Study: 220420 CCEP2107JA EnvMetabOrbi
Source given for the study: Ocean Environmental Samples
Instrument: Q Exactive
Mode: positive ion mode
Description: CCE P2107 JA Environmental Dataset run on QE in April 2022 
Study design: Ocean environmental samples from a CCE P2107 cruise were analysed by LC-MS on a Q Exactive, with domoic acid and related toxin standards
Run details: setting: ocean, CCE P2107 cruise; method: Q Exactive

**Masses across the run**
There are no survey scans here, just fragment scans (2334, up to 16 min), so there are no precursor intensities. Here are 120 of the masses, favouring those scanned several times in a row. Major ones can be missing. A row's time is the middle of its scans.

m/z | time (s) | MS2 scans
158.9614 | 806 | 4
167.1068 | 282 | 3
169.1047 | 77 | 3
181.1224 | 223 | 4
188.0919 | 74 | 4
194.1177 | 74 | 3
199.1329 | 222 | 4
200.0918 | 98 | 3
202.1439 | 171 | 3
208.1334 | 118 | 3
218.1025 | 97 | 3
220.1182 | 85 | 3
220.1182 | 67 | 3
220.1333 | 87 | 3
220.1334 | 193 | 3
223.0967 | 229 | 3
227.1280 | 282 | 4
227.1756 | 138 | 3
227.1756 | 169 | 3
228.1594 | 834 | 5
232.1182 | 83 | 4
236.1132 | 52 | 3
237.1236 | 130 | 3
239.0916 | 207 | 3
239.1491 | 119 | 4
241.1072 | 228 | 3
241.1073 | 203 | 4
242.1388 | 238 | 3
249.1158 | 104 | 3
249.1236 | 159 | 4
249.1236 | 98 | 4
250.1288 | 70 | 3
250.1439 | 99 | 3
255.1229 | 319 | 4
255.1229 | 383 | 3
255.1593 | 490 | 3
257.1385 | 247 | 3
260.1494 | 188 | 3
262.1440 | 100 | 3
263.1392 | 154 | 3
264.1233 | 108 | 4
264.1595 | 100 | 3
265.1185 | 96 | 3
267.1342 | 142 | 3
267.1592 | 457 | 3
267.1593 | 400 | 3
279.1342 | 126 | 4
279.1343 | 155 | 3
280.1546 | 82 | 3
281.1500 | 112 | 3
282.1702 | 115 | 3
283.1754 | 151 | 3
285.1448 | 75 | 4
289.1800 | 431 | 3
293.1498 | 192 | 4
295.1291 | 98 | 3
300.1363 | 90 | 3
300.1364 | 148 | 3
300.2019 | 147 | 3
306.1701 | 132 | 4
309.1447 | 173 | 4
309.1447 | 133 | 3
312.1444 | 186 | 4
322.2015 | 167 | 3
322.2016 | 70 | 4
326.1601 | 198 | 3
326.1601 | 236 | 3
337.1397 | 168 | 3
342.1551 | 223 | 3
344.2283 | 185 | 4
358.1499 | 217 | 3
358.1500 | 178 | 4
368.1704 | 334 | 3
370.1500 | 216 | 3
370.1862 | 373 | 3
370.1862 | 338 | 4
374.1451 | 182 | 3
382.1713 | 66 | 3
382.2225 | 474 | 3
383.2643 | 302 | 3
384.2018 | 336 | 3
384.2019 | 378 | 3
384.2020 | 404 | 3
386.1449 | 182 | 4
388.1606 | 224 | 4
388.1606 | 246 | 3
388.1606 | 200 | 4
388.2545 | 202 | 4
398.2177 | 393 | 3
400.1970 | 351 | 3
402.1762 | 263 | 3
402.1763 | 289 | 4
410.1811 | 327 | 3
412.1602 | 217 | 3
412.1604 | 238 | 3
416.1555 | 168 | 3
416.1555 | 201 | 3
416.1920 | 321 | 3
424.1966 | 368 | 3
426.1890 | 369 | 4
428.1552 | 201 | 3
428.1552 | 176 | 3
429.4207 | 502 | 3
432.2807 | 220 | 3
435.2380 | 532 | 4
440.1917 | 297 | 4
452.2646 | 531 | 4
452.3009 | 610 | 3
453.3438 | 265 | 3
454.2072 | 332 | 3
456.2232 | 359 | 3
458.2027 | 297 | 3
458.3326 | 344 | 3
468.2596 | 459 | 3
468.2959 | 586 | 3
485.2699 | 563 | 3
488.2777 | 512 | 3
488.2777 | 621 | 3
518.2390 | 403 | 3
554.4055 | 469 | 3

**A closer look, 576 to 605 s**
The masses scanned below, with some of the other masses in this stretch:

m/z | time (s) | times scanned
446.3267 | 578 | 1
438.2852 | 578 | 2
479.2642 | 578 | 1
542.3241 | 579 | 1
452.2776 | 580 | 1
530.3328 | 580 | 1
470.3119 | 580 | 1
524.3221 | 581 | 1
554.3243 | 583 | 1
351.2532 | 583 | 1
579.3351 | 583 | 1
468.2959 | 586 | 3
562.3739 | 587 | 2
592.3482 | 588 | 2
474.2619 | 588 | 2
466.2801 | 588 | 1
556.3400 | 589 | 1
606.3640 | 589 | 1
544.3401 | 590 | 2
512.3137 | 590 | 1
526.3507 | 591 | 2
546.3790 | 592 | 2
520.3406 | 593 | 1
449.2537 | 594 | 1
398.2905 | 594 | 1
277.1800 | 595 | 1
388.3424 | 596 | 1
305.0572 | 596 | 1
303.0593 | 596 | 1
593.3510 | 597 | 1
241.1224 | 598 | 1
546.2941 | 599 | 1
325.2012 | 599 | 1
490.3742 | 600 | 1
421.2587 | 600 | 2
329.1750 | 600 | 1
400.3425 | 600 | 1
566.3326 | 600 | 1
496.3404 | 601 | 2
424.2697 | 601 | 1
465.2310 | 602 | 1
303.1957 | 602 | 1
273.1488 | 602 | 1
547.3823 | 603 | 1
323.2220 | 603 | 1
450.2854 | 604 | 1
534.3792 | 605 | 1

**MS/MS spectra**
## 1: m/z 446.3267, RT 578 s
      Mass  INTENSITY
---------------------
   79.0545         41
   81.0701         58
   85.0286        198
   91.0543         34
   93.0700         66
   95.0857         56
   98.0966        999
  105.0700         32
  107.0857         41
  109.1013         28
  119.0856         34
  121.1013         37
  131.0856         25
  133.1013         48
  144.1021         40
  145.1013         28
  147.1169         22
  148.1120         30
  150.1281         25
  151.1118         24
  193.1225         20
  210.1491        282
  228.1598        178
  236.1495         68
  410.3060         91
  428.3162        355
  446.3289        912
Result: Ion formula C27H44NO4+; adduct and structure open.
Peaks: m/z 446.3289 precursor; m/z 428.3162 C27H42NO3+ (H2O lost); m/z 410.3060 C27H40NO2+ (2 H2O lost); m/z 228.1598 C12H22NO3+; m/z 210.1491 C12H20NO2+; m/z 144.1021 C7H14NO2+; m/z 107.0857 C8H11+; m/z 98.0966 C6H12N+; m/z 95.0857 C7H11+; m/z 93.0700 C7H9+; m/z 85.0286 C4H5O2+; m/z 81.0701 C6H9+; m/z 79.0545 C6H7+

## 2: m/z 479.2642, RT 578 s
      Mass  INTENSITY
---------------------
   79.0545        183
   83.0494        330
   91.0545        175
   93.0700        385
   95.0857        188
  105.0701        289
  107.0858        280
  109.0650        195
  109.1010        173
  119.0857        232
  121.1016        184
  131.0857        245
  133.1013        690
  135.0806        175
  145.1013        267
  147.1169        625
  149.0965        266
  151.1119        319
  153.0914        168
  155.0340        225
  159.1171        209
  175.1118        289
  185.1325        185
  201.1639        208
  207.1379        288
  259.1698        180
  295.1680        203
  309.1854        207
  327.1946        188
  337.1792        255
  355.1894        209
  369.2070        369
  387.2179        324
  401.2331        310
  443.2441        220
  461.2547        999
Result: Ion formula C26H39O8+; adduct and structure open.
Peaks: m/z 461.2547 C26H37O7+ (H2O lost); m/z 443.2441 C26H35O6+ (2 H2O lost); m/z 401.2331 C24H33O5+ (C2H6O3 lost); m/z 387.2179 C23H31O5+ (C3H8O3 lost); m/z 369.2070 C23H29O4+; m/z 259.1698 C17H23O2+; m/z 207.1379 C13H19O2+; m/z 201.1639 C15H21+; m/z 185.1325 C14H17+; m/z 175.1118 C12H15O+; m/z 159.1171 C12H15+; m/z 155.0340 C7H7O4+; m/z 153.0914 C9H13O2+; m/z 151.1119 C10H15O+; m/z 147.1169 C11H15+; m/z 135.0806 C9H11O+; m/z 119.0857 C9H11+; m/z 109.1010 C8H13+; m/z 109.0650 C7H9O+; m/z 107.0858 C8H11+; m/z 105.0701 C8H9+; m/z 95.0857 C7H11+; m/z 93.0700 C7H9+; m/z 91.0545 C7H7+; m/z 83.0494 C5H7O+; m/z 79.0545 C6H7+

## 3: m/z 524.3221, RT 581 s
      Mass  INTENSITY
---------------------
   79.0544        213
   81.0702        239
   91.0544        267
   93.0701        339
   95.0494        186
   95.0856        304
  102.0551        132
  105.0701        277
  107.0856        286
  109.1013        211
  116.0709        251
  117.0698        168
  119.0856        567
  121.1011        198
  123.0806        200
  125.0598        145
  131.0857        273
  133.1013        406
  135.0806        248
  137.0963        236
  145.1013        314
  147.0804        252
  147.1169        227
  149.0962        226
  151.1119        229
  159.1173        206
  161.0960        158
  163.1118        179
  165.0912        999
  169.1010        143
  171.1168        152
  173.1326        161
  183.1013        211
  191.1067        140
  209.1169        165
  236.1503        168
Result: Ion formula C28H46NO8+; adduct and structure open.
Peaks: m/z 236.1503 C10H22NO5+; m/z 209.1169 C12H17O3+; m/z 191.1067 C12H15O2+; m/z 183.1013 C10H15O3+; m/z 173.1326 C13H17+; m/z 171.1168 C13H15+; m/z 169.1010 C13H13+; m/z 165.0912 C10H13O2+; m/z 163.1118 C11H15O+; m/z 161.0960 C11H13O+; m/z 159.1173 C12H15+; m/z 151.1119 C10H15O+; m/z 147.1169 C11H15+; m/z 147.0804 C10H11O+; m/z 137.0963 C9H13O+; m/z 135.0806 C9H11O+; m/z 125.0598 C7H9O2+; m/z 123.0806 C8H11O+; m/z 119.0856 C9H11+; m/z 117.0698 C9H9+; m/z 116.0709 C5H10NO2+; m/z 109.1013 C8H13+; m/z 107.0856 C8H11+; m/z 105.0701 C8H9+; m/z 102.0551 C4H8NO2+; m/z 95.0856 C7H11+; m/z 95.0494 C6H7O+; m/z 93.0701 C7H9+; m/z 91.0544 C7H7+; m/z 81.0702 C6H9+; m/z 79.0544 C6H7+

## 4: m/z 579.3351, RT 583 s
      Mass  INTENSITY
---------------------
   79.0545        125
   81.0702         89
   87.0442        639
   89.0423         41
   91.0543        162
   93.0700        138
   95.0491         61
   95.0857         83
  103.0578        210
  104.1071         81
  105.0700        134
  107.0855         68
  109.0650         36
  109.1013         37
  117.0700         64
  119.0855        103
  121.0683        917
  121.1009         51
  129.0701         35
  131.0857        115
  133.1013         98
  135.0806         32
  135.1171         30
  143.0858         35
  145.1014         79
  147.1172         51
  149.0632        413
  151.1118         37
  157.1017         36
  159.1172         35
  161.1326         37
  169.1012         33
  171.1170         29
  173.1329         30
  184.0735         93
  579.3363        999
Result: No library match. Tentative formulas, best first: C32H51O7S+ 0.85. Assuming C32H51O7S+: fragment formulas: 161.1326 C12H17+, 151.1118 C10H15O+, 149.0632 C6H13O2S+, 147.1172 C11H15+, 121.0683 C5H13OS+, 119.0855 C9H11+, 117.0700 C9H9+, 109.1013 C8H13+, 107.0855 C8H11+, 105.0700 C8H9+, 103.0578 C5H11S+, 95.0857 C7H11+, 95.0491 C6H7O+, 93.0700 C7H9+, 91.0543 C7H7+, 89.0423 C4H9S+, 87.0442 C4H7O2+, 81.0702 C6H9+, 79.0545 C6H7+.

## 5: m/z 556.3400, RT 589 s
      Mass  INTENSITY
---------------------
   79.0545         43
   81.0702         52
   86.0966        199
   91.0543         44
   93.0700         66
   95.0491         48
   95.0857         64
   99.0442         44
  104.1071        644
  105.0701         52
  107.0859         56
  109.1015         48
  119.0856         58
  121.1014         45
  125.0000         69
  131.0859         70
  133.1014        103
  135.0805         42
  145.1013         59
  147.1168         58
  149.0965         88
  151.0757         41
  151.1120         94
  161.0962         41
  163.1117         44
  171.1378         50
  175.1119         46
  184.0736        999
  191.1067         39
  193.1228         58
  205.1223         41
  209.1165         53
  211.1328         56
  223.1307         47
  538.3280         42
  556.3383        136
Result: [M+H]+ of LPC 21:5, C29H50NO7P (rule-based lipid annotation).
Peaks: m/z 556.3383 precursor; m/z 211.1328 C12H19O3+; m/z 209.1165 C12H17O3+; m/z 205.1223 C13H17O2+; m/z 193.1228 C12H17O2+; m/z 184.0736 C5H15NO4P+; m/z 175.1119 C12H15O+; m/z 171.1378 C10H19O2+; m/z 163.1117 C11H15O+; m/z 161.0962 C11H13O+; m/z 151.1120 C10H15O+; m/z 151.0757 C9H11O2+; m/z 147.1168 C11H15+; m/z 135.0805 C9H11O+; m/z 125.0000 C2H6O4P+; m/z 119.0856 C9H11+; m/z 109.1015 C8H13+; m/z 107.0859 C8H11+; m/z 105.0701 C8H9+; m/z 104.1071 C5H14NO+; m/z 99.0442 C5H7O2+; m/z 95.0857 C7H11+; m/z 95.0491 C6H7O+; m/z 93.0700 C7H9+; m/z 91.0543 C7H7+; m/z 86.0966 C5H12N+; m/z 81.0702 C6H9+; m/z 79.0545 C6H7+

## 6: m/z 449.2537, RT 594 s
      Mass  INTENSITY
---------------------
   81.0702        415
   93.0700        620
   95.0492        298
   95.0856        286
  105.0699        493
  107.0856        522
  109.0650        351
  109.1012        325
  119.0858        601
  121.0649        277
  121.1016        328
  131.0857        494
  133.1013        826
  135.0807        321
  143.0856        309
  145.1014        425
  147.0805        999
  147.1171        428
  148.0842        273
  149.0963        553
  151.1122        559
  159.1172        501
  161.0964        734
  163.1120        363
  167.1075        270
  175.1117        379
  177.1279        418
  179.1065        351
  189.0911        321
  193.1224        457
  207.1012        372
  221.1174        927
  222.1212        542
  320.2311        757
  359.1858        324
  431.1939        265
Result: Ion formula C25H37O7+; adduct and structure open.
Peaks: m/z 359.1858 C21H27O5+ (C4H10O2 lost); m/z 221.1174 C13H17O3+; m/z 207.1012 C12H15O3+; m/z 193.1224 C12H17O2+; m/z 189.0911 C12H13O2+; m/z 179.1065 C11H15O2+; m/z 177.1279 C12H17O+; m/z 175.1117 C12H15O+; m/z 167.1075 C10H15O2+; m/z 163.1120 C11H15O+; m/z 161.0964 C11H13O+; m/z 159.1172 C12H15+; m/z 151.1122 C10H15O+; m/z 147.1171 C11H15+; m/z 147.0805 C10H11O+; m/z 143.0856 C11H11+; m/z 135.0807 C9H11O+; m/z 121.0649 C8H9O+; m/z 119.0858 C9H11+; m/z 109.1012 C8H13+; m/z 109.0650 C7H9O+; m/z 107.0856 C8H11+; m/z 105.0699 C8H9+; m/z 95.0856 C7H11+; m/z 95.0492 C6H7O+; m/z 93.0700 C7H9+; m/z 81.0702 C6H9+

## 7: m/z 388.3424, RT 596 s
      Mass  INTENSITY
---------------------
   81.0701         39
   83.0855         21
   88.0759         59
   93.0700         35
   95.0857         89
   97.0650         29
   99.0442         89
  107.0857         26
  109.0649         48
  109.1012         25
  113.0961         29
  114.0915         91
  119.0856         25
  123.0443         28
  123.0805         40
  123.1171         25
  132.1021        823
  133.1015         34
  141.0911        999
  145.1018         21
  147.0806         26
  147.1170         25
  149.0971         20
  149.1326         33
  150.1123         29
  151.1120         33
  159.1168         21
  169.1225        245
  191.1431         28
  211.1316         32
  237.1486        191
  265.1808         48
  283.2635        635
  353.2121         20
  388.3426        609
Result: Ion C22H46NO4+, likely [M+H]+ of C22H45NO4; structure open.
Peaks: m/z 388.3426 precursor; m/z 283.2635 C18H35O2+ (C4H11NO2 lost); m/z 169.1225 C10H17O2+; m/z 141.0911 C8H13O2+; m/z 132.1021 C6H14NO2+; m/z 123.0805 C8H11O+; m/z 114.0915 C6H12NO+; m/z 109.0649 C7H9O+; m/z 99.0442 C5H7O2+; m/z 95.0857 C7H11+; m/z 88.0759 C4H10NO+
Chance of each structure for C22H45NO4 [M+H]+: 2-[bis(2-hydroxyethyl)amino]ethyl hexadecanoate, CCCCCCCCCCCCCCCC(=O)OCCN(CCO)CCO 0.43; not listed 0.57

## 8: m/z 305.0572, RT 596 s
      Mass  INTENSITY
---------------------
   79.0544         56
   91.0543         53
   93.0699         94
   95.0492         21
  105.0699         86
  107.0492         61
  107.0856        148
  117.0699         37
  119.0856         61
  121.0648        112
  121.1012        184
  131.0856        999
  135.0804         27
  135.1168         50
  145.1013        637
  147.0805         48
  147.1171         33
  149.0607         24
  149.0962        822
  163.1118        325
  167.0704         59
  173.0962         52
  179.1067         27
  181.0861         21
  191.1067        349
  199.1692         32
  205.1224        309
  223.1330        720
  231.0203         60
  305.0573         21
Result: Ion C13H20BrO3+, likely [M+H]+ of C13H19BrO3; structure open. What was isolated is the M+2 isotope of that ion.

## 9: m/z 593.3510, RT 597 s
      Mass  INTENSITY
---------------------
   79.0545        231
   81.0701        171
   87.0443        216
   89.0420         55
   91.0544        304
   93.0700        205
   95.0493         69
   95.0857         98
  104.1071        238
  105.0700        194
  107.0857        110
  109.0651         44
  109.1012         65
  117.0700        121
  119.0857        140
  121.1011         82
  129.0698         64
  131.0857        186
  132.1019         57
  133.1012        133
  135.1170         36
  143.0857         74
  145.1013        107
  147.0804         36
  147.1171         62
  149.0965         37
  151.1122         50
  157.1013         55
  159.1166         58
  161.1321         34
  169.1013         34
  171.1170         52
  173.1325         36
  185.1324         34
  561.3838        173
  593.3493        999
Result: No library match. No confident formula. Fragments with one fitting formula: 173.1325 C13H17+, 171.1170 C13H15+, 169.1013 C13H13+, 159.1166 C12H15+, 157.1013 C12H13+, 151.1122 C10H15O+, 147.1171 C11H15+, 143.0857 C11H11+, 135.1170 C10H15+, 132.1019 C6H14NO2+, 129.0698 C10H9+, 119.0857 C9H11+, 117.0700 C9H9+, 109.1012 C8H13+, 109.0651 C7H9O+, 107.0857 C8H11+, 105.0700 C8H9+, 104.1071 C5H14NO+, 95.0857 C7H11+, 95.0493 C6H7O+, 93.0700 C7H9+, 91.0544 C7H7+, 87.0443 C4H7O2+, 81.0701 C6H9+, 79.0545 C6H7+. Possible markers: 104.1071 (choline), 91.0544 (benzyl or tropylium).

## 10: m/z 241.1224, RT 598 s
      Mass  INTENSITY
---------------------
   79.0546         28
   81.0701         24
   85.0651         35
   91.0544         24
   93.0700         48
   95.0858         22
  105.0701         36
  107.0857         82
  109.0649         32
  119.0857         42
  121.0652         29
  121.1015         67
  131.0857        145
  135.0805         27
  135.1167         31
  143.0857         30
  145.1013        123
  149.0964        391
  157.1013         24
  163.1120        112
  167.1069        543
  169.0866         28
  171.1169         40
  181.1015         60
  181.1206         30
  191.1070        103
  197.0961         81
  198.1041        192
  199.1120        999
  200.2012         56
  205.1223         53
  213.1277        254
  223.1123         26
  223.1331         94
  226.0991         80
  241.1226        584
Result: Ion formula C16H17O2+; adduct and structure open. This scan alone may not settle the call.
Peaks: m/z 241.1226 precursor; m/z 213.1277 C15H17O+ (CO lost); m/z 199.1120 C14H15O+ (C2H2O lost); m/z 198.1041 C14H14O+•; m/z 197.0961 C14H13O+ (C2H4O lost); m/z 191.1070 C12H15O2+ (C4H2 lost); m/z 181.1015 C14H13+ (C2H4O2 lost); m/z 171.1169 C13H15+ (C3H2O2 lost); m/z 119.0857 C9H11+ (C7H6O2 lost); m/z 107.0857 C8H11+ (C8H6O2 lost); m/z 93.0700 C7H9+ (C9H8O2 lost)

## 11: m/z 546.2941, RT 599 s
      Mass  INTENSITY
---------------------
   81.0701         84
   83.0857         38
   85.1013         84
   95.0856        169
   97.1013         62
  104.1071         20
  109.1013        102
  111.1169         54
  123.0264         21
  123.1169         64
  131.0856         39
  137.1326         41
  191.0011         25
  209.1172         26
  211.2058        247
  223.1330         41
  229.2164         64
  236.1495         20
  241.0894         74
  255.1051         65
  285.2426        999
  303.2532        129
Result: A weak lead: SQMG 14:0, C23H44O11S, [M+NH4]+.
Peaks: m/z 303.2532 C17H35O4+; m/z 285.2426 C17H33O3+; m/z 255.1051 C13H19O3S+; m/z 241.0894 C12H17O3S+; m/z 229.2164 C14H29O2+; m/z 223.1330 C13H19O3+; m/z 211.2058 C14H27O+; m/z 137.1326 C10H17+; m/z 123.1169 C9H15+; m/z 111.1169 C8H15+; m/z 109.1013 C8H13+; m/z 97.1013 C7H13+; m/z 95.0856 C7H11+; m/z 85.1013 C6H13+; m/z 81.0701 C6H9+

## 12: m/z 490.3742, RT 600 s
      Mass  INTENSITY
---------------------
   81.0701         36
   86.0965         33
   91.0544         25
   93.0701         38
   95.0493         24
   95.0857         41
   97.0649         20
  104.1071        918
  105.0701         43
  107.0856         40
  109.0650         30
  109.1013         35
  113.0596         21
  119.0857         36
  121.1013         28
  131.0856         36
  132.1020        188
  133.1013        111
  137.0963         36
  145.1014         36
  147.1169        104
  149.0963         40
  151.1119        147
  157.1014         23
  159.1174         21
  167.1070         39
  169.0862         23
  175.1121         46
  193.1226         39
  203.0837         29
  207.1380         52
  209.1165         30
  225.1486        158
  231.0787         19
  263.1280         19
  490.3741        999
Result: Best ion formula, uncertain: C26H52NO7+.
Peaks: m/z 490.3741 precursor; m/z 225.1486 C13H21O3+; m/z 207.1380 C13H19O2+; m/z 193.1226 C12H17O2+; m/z 175.1121 C12H15O+; m/z 167.1070 C10H15O2+; m/z 151.1119 C10H15O+; m/z 147.1169 C11H15+; m/z 132.1020 C6H14NO2+; m/z 107.0856 C8H11+; m/z 105.0701 C8H9+; m/z 104.1071 C5H14NO+; m/z 95.0857 C7H11+; m/z 93.0701 C7H9+

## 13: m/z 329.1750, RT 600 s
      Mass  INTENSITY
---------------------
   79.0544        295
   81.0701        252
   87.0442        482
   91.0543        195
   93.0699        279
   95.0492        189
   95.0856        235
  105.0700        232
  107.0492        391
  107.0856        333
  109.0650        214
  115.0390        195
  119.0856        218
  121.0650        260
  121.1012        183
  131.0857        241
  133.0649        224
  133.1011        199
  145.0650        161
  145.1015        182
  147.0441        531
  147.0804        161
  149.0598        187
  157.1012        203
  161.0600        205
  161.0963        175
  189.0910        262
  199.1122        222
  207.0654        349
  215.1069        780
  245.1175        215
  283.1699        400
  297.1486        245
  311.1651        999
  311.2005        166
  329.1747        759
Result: Ion formula C20H25O4+; adduct and structure open.
Peaks: m/z 329.1747 precursor; m/z 311.1651 C20H23O3+ (H2O lost); m/z 297.1486 C19H21O3+ (CH4O lost); m/z 283.1699 C19H23O2+ (CH2O2 lost); m/z 245.1175 C15H17O3+ (C5H8O lost); m/z 215.1069 C14H15O2+ (C6H10O2 lost); m/z 207.0654 C11H11O4+ (C9H14 lost); m/z 199.1122 C14H15O+ (C6H10O3 lost); m/z 189.0910 C12H13O2+ (C8H12O2 lost); m/z 161.0963 C11H13O+ (C9H12O3 lost); m/z 161.0600 C10H9O2+ (C10H16O2 lost); m/z 157.1012 C12H13+ (C8H12O4 lost); m/z 149.0598 C9H9O2+ (C11H16O2 lost); m/z 147.0804 C10H11O+ (C10H14O3 lost); m/z 147.0441 C9H7O2+ (C11H18O2 lost); m/z 145.0650 C10H9O+ (C10H16O3 lost); m/z 133.0649 C9H9O+ (C11H16O3 lost); m/z 121.0650 C8H9O+; m/z 119.0856 C9H11+; m/z 115.0390 C5H7O3+; m/z 109.0650 C7H9O+; m/z 107.0856 C8H11+; m/z 107.0492 C7H7O+; m/z 105.0700 C8H9+; m/z 95.0856 C7H11+; m/z 95.0492 C6H7O+; m/z 93.0699 C7H9+; m/z 91.0543 C7H7+; m/z 87.0442 C4H7O2+; m/z 81.0701 C6H9+; m/z 79.0544 C6H7+

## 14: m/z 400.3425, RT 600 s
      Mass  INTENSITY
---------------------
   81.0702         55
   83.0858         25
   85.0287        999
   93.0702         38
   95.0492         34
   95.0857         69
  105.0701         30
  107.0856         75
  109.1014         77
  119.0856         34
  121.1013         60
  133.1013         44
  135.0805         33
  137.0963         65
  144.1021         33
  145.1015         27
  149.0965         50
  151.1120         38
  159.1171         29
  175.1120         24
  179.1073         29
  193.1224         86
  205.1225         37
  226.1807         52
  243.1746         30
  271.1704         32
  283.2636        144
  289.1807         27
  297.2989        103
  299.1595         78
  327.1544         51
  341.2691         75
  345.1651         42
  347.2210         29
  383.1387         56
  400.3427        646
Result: acylcarnitine; CAR 16:0; C23H45NO4; [M+H]+.
Peaks: m/z 400.3427 precursor; m/z 341.2691 C20H37O4+ (C3H9N lost); m/z 283.2636 C18H35O2+ (C5H11NO2 lost); m/z 226.1807 C13H24NO2+ (C10H22O2 lost); m/z 193.1224 C12H17O2+; m/z 137.0963 C9H13O+; m/z 109.1014 C8H13+; m/z 107.0856 C8H11+; m/z 95.0857 C7H11+; m/z 85.0287 C4H5O2+; m/z 81.0702 C6H9+

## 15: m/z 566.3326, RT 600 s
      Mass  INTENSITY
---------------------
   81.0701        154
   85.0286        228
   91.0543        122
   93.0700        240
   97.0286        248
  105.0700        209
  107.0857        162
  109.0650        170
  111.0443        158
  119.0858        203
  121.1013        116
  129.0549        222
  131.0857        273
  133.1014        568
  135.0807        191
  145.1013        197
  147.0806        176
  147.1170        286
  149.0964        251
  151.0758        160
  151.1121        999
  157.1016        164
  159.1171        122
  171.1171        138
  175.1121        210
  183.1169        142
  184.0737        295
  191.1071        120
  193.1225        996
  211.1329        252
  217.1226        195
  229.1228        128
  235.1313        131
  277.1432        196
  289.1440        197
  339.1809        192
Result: Ion C30H48NO9+, likely [M+NH4]+ of C30H44O9; structure open.
Peaks: m/z 339.1809 C18H27O6+; m/z 289.1440 C17H21O4+; m/z 277.1432 C16H21O4+; m/z 229.1228 C15H17O2+; m/z 217.1226 C14H17O2+; m/z 211.1329 C12H19O3+; m/z 193.1225 C12H17O2+; m/z 191.1071 C12H15O2+; m/z 183.1169 C14H15+; m/z 175.1121 C12H15O+; m/z 171.1171 C13H15+; m/z 159.1171 C12H15+; m/z 157.1016 C12H13+; m/z 151.1121 C10H15O+; m/z 151.0758 C9H11O2+; m/z 147.1170 C11H15+; m/z 147.0806 C10H11O+; m/z 135.0807 C9H11O+; m/z 129.0549 C6H9O3+; m/z 119.0858 C9H11+; m/z 111.0443 C6H7O2+; m/z 109.0650 C7H9O+; m/z 107.0857 C8H11+; m/z 105.0700 C8H9+; m/z 97.0286 C5H5O2+; m/z 93.0700 C7H9+; m/z 91.0543 C7H7+; m/z 85.0286 C4H5O2+; m/z 81.0701 C6H9+

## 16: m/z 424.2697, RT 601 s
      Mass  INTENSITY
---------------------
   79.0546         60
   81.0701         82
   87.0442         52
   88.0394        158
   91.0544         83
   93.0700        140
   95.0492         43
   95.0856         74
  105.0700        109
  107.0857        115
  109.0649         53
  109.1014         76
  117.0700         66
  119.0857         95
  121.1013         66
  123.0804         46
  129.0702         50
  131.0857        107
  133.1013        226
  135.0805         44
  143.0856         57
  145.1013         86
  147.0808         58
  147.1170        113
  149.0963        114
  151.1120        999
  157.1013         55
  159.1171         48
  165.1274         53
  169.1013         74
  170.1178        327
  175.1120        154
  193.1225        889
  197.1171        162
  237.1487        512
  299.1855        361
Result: Ion formula C23H38NO6+; adduct and structure open.
Peaks: m/z 299.1855 C16H27O5+ (C7H11NO lost); m/z 237.1487 C14H21O3+ (C9H17NO3 lost); m/z 197.1171 C11H17O3+; m/z 193.1225 C12H17O2+; m/z 175.1120 C12H15O+; m/z 170.1178 C9H16NO2+; m/z 169.1013 C13H13+; m/z 165.1274 C11H17O+; m/z 159.1171 C12H15+; m/z 157.1013 C12H13+; m/z 151.1120 C10H15O+; m/z 147.1170 C11H15+; m/z 147.0808 C10H11O+; m/z 143.0856 C11H11+; m/z 135.0805 C9H11O+; m/z 129.0702 C10H9+; m/z 123.0804 C8H11O+; m/z 119.0857 C9H11+; m/z 117.0700 C9H9+; m/z 109.1014 C8H13+; m/z 109.0649 C7H9O+; m/z 107.0857 C8H11+; m/z 105.0700 C8H9+; m/z 95.0856 C7H11+; m/z 95.0492 C6H7O+; m/z 93.0700 C7H9+; m/z 91.0544 C7H7+; m/z 88.0394 C3H6NO2+; m/z 87.0442 C4H7O2+; m/z 81.0701 C6H9+; m/z 79.0546 C6H7+

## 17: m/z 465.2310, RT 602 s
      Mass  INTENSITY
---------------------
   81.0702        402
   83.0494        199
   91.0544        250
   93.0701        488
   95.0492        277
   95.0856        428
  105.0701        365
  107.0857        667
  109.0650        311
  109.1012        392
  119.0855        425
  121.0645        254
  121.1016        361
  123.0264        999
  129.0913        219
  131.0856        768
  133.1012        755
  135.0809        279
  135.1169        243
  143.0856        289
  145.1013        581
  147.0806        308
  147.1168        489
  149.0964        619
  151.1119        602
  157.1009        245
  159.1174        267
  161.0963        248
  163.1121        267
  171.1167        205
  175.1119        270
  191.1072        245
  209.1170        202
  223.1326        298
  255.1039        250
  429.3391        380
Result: Best ion formula, uncertain: C25H37O6S+.
Peaks: m/z 223.1326 C13H19O3+; m/z 209.1170 C12H17O3+; m/z 191.1072 C12H15O2+; m/z 175.1119 C12H15O+; m/z 171.1167 C13H15+; m/z 163.1121 C11H15O+; m/z 161.0963 C11H13O+; m/z 159.1174 C12H15+; m/z 157.1009 C12H13+; m/z 151.1119 C10H15O+; m/z 147.1168 C11H15+; m/z 147.0806 C10H11O+; m/z 143.0856 C11H11+; m/z 135.1169 C10H15+; m/z 135.0809 C9H11O+; m/z 129.0913 C7H13O2+; m/z 123.0264 C7H7S+; m/z 121.0645 C8H9O+; m/z 119.0855 C9H11+; m/z 109.1012 C8H13+; m/z 109.0650 C7H9O+; m/z 107.0857 C8H11+; m/z 105.0701 C8H9+; m/z 95.0856 C7H11+; m/z 95.0492 C6H7O+; m/z 93.0701 C7H9+; m/z 91.0544 C7H7+; m/z 83.0494 C5H7O+; m/z 81.0702 C6H9+

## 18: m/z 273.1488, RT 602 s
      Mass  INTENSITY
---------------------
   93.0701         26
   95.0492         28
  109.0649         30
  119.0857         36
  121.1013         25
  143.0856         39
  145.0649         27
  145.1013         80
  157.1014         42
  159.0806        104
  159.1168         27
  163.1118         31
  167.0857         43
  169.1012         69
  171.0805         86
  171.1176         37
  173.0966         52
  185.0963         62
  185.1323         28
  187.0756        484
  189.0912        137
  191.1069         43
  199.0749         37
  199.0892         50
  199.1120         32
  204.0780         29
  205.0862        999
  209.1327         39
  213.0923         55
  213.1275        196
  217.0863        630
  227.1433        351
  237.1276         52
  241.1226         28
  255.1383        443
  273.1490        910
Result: Ion formula C17H21O3+; adduct and structure open.
Peaks: m/z 273.1490 precursor; m/z 255.1383 C17H19O2+ (H2O lost); m/z 237.1276 C17H17O+ (2 H2O lost); m/z 227.1433 C16H19O+ (CH2O2 lost); m/z 217.0863 C13H13O3+ (C4H8 lost); m/z 213.1275 C15H17O+ (C2H4O2 lost); m/z 205.0862 C12H13O3+ (C5H8 lost); m/z 191.1069 C12H15O2+ (C5H6O lost); m/z 189.0912 C12H13O2+ (C5H8O lost); m/z 187.0756 C12H11O2+ (C5H10O lost); m/z 185.0963 C13H13O+ (C4H8O2 lost); m/z 173.0966 C12H13O+ (C5H8O2 lost); m/z 171.0805 C12H11O+ (C5H10O2 lost); m/z 169.1012 C13H13+ (C4H8O3 lost); m/z 167.0857 C13H11+ (C4H10O3 lost); m/z 159.0806 C11H11O+ (C6H10O2 lost); m/z 157.1014 C12H13+ (C5H8O3 lost)

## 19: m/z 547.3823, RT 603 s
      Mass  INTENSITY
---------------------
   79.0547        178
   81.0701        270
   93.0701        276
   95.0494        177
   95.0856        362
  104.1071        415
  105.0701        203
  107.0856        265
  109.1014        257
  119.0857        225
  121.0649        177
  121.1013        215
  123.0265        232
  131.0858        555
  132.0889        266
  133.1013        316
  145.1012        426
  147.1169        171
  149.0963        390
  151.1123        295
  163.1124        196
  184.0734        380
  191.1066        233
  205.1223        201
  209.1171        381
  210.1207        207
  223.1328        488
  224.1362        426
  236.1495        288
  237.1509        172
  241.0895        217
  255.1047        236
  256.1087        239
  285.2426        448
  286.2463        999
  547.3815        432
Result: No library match. No confident formula. Fragments with one fitting formula: 163.1124 C11H15O+, 151.1123 C10H15O+, 147.1169 C11H15+, 121.0649 C8H9O+, 119.0857 C9H11+, 109.1014 C8H13+, 107.0856 C8H11+, 105.0701 C8H9+, 104.1071 C5H14NO+, 95.0856 C7H11+, 95.0494 C6H7O+, 93.0701 C7H9+, 81.0701 C6H9+, 79.0547 C6H7+. Possible markers: 104.1071 (choline).

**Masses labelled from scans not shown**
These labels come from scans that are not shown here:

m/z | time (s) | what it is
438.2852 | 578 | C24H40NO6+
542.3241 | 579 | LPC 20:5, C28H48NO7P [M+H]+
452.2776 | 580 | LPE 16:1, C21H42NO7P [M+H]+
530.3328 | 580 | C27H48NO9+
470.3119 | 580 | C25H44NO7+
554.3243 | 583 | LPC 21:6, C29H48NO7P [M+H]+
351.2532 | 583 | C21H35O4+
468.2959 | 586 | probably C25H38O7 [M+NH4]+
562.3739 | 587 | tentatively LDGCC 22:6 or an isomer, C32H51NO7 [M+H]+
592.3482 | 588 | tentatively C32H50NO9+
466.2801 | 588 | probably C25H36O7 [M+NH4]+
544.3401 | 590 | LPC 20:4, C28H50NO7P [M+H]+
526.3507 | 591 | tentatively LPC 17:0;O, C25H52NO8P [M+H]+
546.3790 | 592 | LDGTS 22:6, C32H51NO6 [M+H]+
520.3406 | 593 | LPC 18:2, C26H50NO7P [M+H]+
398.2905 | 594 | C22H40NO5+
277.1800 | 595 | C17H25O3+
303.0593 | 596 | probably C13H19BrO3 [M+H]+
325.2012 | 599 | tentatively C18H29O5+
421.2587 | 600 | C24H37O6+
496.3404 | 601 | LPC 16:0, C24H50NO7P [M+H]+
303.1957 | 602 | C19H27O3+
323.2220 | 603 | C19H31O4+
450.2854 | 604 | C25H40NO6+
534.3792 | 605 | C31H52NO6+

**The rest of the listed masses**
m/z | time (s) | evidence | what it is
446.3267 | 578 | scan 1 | C27H44NO4+
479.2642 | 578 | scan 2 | C26H39O8+
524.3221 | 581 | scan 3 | C28H46NO8+
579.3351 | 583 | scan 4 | unknown
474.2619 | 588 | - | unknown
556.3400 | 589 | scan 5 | LPC 21:5, C29H50NO7P [M+H]+
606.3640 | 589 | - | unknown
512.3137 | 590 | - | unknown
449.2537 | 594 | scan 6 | C25H37O7+
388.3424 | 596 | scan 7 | probably C22H45NO4 [M+H]+
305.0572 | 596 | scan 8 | perhaps an isotope peak of C13H20BrO3+
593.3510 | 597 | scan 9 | unknown
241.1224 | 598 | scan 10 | probably C16H17O2+
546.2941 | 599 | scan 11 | tentatively SQMG 14:0, C23H44O11S [M+NH4]+
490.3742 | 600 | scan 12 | tentatively C26H52NO7+
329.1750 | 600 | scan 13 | C20H25O4+
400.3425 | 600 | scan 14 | CAR 16:0, C23H45NO4 [M+H]+
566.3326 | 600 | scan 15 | probably C30H44O9 [M+NH4]+
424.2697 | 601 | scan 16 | C23H38NO6+
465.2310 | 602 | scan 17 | tentatively C25H37O6S+
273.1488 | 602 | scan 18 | C17H21O3+
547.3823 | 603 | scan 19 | unknown